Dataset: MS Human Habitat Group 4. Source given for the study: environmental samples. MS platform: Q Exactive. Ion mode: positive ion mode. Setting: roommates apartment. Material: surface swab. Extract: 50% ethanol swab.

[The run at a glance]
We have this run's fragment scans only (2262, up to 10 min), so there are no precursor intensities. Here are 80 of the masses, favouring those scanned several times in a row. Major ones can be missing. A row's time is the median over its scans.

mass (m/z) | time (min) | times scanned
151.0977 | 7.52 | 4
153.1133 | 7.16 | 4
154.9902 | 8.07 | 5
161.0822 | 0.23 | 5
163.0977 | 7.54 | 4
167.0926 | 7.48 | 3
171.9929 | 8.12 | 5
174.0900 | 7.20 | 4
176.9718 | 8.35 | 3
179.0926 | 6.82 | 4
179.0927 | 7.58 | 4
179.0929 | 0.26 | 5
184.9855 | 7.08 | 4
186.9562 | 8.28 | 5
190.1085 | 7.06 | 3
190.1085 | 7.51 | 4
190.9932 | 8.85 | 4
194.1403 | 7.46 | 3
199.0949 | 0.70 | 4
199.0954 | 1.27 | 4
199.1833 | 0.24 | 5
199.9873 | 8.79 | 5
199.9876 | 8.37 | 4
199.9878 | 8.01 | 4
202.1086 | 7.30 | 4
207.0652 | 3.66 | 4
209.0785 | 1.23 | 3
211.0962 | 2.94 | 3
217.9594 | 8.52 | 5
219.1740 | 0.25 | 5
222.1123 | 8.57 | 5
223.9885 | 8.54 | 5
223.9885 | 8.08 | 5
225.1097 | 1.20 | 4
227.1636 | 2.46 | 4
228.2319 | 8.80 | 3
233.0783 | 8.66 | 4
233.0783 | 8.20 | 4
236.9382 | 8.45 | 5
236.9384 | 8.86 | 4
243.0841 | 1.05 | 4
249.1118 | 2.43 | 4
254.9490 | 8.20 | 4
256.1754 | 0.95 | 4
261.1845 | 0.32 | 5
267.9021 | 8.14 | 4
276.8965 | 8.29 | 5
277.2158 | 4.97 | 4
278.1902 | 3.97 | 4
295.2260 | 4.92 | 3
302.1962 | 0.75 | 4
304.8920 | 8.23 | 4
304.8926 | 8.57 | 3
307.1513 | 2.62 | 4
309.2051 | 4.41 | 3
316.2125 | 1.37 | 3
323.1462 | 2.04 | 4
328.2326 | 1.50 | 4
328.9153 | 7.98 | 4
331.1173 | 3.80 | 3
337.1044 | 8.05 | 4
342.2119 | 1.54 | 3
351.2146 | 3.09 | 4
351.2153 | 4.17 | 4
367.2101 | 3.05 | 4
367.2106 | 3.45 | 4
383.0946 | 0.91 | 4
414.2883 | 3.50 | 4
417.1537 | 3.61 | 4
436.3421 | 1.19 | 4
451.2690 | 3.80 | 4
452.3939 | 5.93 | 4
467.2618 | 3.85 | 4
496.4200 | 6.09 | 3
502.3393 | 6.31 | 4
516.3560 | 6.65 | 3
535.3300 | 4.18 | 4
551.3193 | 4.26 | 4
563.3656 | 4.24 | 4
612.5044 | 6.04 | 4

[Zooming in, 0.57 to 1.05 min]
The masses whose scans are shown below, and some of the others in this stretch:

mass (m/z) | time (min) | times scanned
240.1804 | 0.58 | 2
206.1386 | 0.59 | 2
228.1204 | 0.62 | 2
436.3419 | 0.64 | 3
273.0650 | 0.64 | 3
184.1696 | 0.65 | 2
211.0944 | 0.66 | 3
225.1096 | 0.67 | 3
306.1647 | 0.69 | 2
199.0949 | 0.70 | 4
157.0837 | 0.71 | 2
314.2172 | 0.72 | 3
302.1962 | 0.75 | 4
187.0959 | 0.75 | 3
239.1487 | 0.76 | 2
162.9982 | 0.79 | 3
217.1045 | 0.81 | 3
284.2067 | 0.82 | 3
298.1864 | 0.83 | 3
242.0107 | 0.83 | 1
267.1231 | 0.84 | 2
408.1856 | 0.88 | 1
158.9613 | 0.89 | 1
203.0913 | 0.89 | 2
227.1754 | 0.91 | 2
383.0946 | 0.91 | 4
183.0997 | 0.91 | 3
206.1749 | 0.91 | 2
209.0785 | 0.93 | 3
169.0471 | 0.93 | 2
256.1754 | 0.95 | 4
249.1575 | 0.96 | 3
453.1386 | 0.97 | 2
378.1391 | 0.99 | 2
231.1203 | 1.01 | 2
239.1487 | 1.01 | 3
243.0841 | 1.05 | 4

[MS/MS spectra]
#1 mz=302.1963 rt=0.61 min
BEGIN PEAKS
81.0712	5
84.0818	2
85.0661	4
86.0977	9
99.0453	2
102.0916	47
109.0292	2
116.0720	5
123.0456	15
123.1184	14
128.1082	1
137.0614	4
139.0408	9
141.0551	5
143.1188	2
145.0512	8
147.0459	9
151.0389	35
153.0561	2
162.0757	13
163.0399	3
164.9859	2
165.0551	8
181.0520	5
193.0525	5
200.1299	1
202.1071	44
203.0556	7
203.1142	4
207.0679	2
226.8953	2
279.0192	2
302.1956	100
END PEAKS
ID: [M+H]+ of C15H27NO5; best candidate, uncertain: CC1(C)CC(OC(=O)CCC(=O)O)CC(C)(C)N1CCO. This scan alone may not settle the call.
Structure candidates for C15H27NO5 [M+H]+, most likely first:
  CC1(C)CC(OC(=O)CCC(=O)O)CC(C)(C)N1CCO (66%)
  other (34%)

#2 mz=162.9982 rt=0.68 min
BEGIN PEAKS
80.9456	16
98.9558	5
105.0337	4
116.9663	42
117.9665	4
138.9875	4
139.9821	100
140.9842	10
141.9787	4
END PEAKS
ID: Likely inorganic or metal-containing ion.

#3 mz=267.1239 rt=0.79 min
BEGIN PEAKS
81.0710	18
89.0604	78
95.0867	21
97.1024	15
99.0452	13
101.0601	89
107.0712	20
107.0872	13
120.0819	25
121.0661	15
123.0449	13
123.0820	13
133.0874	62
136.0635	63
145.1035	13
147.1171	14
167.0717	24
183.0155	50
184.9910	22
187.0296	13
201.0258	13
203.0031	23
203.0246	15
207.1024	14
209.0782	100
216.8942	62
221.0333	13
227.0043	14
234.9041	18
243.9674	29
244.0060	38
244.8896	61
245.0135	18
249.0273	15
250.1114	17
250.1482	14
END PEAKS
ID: Precursor loses C2H4O2 to 207.1024, C6H10O4 to 121.0661. By mass alone: 147.1171 C11H15+, 123.0449 C7H7O2+, 101.0601 C5H9O2+, 89.0604 C4H9O2+. Possible markers: 89.0604 (polyethylene glycol unit). No confident formula. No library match.

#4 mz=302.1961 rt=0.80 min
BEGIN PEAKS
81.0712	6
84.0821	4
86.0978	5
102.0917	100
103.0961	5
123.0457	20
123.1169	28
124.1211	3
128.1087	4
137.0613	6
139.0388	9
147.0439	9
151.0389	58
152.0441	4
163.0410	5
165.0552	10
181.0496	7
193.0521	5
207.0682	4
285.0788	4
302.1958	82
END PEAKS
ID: [M+H]+ of C15H27NO5; best candidate, uncertain: CC1(C)CC(OC(=O)CCC(=O)O)CC(C)(C)N1CCO. This scan alone may not settle the call.
Structure candidates for C15H27NO5 [M+H]+, most likely first:
  CC1(C)CC(OC(=O)CCC(=O)O)CC(C)(C)N1CCO (59%)
  CC1(C)CC(O)CC(C)(C)N1CCOC(=O)CCC(=O)O (4%)
  CCON1C(C)(C)CC(OC(=O)CCC(=O)O)CC1(C)C (3%)
  CC(O)N1C(C)(C)CC(OC(=O)CCC(=O)O)CC1(C)C (3%)
  other (31%)

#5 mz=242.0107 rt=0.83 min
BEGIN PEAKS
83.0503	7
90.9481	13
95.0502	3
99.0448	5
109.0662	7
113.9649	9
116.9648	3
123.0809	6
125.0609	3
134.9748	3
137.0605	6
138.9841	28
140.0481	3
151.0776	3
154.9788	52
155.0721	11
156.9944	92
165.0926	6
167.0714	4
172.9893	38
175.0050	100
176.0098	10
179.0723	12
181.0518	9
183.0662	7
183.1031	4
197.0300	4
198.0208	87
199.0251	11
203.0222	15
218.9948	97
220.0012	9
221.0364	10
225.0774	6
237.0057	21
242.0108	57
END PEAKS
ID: Reads as iron adduct ion (FeC8H12NO4+).

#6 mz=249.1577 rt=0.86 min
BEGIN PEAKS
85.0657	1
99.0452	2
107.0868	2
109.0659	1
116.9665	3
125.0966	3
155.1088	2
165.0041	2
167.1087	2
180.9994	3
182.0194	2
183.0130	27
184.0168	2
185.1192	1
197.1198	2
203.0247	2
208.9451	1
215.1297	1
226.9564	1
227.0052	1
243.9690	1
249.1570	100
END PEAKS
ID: Tentative composition C12H22N2NaO2+. Another ion of the same compound would help confirm this.

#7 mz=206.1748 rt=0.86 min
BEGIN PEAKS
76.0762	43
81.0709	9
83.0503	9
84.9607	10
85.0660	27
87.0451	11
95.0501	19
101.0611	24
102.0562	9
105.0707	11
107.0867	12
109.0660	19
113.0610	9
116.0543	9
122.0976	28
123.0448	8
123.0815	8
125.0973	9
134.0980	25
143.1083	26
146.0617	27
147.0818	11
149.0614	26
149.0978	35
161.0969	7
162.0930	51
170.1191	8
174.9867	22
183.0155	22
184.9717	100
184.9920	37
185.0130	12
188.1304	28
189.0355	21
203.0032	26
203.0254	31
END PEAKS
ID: Tentative composition C10H24NO3+. This scan alone may not settle the call. Much of the strong signal is not assigned to this ion.

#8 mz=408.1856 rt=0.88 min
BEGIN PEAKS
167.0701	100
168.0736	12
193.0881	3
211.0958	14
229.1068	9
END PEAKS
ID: Fragments: 229.1068 C11H17O5+, 211.0958 C11H15O4+, 167.0701 C9H11O3+. Tentatively COc1cc(CC(O)CO)cc(OC)c1OC1OC(CO)C(O)C(O)C1O or a related isomer (C17H26O10, [M+NH4]+).

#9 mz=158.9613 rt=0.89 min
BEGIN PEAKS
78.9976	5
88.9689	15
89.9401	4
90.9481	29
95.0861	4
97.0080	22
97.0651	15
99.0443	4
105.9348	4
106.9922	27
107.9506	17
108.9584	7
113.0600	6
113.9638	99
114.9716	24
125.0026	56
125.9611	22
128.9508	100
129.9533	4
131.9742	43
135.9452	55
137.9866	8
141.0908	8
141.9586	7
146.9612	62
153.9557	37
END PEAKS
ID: Likely salt cluster ion.

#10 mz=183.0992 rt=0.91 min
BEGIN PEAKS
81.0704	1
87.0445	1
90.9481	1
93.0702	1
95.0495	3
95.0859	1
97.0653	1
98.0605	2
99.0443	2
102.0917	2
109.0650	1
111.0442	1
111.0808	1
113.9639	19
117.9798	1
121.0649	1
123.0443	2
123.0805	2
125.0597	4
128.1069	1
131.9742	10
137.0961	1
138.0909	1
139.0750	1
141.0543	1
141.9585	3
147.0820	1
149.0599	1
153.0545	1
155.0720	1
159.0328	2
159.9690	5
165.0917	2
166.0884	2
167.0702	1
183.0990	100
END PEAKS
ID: Tentative composition C6H11N6O+. This scan alone may not settle the call.

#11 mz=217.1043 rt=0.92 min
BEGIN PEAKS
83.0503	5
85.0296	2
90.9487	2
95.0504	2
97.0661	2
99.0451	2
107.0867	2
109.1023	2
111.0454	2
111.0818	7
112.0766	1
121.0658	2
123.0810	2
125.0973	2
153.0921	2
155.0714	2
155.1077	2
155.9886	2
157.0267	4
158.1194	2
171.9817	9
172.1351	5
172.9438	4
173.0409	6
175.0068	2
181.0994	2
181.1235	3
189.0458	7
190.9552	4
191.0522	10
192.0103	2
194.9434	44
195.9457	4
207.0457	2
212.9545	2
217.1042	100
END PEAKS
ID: Likely inorganic or metal-containing ion. This scan alone may not settle the call.

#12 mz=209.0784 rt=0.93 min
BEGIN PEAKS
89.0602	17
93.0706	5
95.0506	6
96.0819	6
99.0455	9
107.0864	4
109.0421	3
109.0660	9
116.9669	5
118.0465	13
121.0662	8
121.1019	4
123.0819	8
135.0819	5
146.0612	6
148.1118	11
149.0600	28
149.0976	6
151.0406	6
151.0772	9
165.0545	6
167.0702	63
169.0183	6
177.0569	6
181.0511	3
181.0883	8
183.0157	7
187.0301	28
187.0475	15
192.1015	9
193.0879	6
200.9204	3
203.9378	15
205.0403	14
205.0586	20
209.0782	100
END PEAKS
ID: Tentative composition C9H14NaO4+. This scan alone may not settle the call.

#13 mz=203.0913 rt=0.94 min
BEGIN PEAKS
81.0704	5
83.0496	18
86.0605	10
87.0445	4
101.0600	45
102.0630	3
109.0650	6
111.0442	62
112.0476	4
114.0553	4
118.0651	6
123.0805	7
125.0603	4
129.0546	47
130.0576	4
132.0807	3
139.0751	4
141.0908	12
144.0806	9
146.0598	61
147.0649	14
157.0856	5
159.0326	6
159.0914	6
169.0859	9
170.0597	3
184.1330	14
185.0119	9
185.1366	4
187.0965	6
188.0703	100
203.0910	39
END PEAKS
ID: Peaks explained: 129.0546 C6H9O3+, 111.0442 C6H7O2+. Tentative composition C9H15O5+.

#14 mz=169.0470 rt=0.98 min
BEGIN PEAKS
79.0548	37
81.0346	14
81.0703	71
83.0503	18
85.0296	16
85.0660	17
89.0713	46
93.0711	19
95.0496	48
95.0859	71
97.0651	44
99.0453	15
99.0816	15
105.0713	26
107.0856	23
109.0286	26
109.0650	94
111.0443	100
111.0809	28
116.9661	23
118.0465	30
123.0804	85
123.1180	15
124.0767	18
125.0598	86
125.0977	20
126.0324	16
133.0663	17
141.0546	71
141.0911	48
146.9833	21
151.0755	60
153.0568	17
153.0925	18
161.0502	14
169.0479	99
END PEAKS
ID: Tentative composition C6H10NaO4+. This scan alone may not settle the call. Much of the strong signal is not assigned to this ion.

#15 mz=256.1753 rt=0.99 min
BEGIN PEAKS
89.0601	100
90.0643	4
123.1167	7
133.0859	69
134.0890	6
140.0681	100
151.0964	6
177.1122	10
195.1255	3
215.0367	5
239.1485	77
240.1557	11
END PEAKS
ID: Precursor loses NH3 to 239.1485. Assigned product ions: 239.1485 C10H23O6+, 177.1122 C8H17O4+, 151.0964 C6H15O4+, 123.1167 C9H15+, 89.0601 C4H9O2+. Composition C10H26NO6+; not identified further.

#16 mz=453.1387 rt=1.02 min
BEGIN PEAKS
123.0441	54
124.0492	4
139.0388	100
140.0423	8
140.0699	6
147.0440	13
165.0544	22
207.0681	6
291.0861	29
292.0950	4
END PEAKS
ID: Precursor loses C6H10O5 to 291.0861. Fragment formulas: 291.0861 C15H15O6+, 165.0544 C9H9O3+, 147.0440 C9H7O2+, 139.0388 C7H7O3+, 123.0441 C7H7O2+. Tentatively Catechin 7-O-glucopyranoside, OCC1OC(Oc2cc(O)c3c(c2)OC(c2ccc(O)c(O)c2)C(O)C3)C(O)C(O)C1O or a related isomer (C21H24O11, [M+H]+). Class: Flavonoids.

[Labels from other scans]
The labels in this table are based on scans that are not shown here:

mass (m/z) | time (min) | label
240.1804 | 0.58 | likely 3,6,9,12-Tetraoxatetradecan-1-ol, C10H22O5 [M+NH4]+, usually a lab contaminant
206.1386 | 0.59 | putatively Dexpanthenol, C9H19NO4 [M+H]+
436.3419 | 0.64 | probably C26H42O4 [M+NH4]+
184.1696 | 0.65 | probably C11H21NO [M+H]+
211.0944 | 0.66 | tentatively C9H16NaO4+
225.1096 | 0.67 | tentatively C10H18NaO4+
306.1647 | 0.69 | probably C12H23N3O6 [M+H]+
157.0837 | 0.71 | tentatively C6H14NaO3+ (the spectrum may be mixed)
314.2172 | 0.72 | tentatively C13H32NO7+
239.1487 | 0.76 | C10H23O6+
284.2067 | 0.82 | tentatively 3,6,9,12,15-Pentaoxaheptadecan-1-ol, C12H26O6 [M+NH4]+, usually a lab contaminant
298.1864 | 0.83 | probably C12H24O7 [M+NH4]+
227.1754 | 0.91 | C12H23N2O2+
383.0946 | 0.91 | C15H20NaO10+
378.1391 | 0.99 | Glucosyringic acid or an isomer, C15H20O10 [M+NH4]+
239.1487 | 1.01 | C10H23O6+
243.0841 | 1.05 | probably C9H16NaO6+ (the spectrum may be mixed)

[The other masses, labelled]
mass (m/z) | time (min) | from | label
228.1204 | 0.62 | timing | probably [M+Na]+ of the molecule that gives 206.1386 (putatively Dexpanthenol)
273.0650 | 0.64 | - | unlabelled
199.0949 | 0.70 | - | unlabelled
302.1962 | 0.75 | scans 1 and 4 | tentatively CC1(C)CC(OC(=O)CCC(=O)O)CC(C)(C)N1CCO, C15H27NO5 [M+H]+, usually a lab contaminant
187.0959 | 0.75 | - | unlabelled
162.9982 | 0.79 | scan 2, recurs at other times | probably an inorganic or metal-containing ion (perhaps background, or a peak's tail)
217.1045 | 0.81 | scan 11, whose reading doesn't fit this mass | unlabelled
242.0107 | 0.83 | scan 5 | probably an iron adduct ion
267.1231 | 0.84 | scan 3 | unlabelled
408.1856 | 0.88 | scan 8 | tentatively COc1cc(CC(O)CO)cc(OC)c1OC1OC(CO)C(O)C(O)C1O or an isomer, C17H26O10 [M+NH4]+
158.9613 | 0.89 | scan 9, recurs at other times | probably a salt cluster ion (perhaps background, or a peak's tail)
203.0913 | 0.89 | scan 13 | tentatively C9H15O5+
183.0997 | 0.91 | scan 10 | tentatively C6H11N6O+
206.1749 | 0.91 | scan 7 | tentatively C10H24NO3+ (the spectrum may be mixed)
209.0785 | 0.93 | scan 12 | tentatively C9H14NaO4+
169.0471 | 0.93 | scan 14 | tentatively C6H10NaO4+ (the spectrum may be mixed)
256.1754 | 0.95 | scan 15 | C10H26NO6+
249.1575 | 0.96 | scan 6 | tentatively C12H22N2NaO2+
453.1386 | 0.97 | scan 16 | tentatively Catechin 7-O-glucopyranoside or an isomer, C21H24O11 [M+H]+
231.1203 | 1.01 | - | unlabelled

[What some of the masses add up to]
- At 0.59 min, 2 masses probably come from one molecule, putatively Dexpanthenol (C9H19NO4): 206.1386 [M+H]+ and 228.1204 [M+Na]+.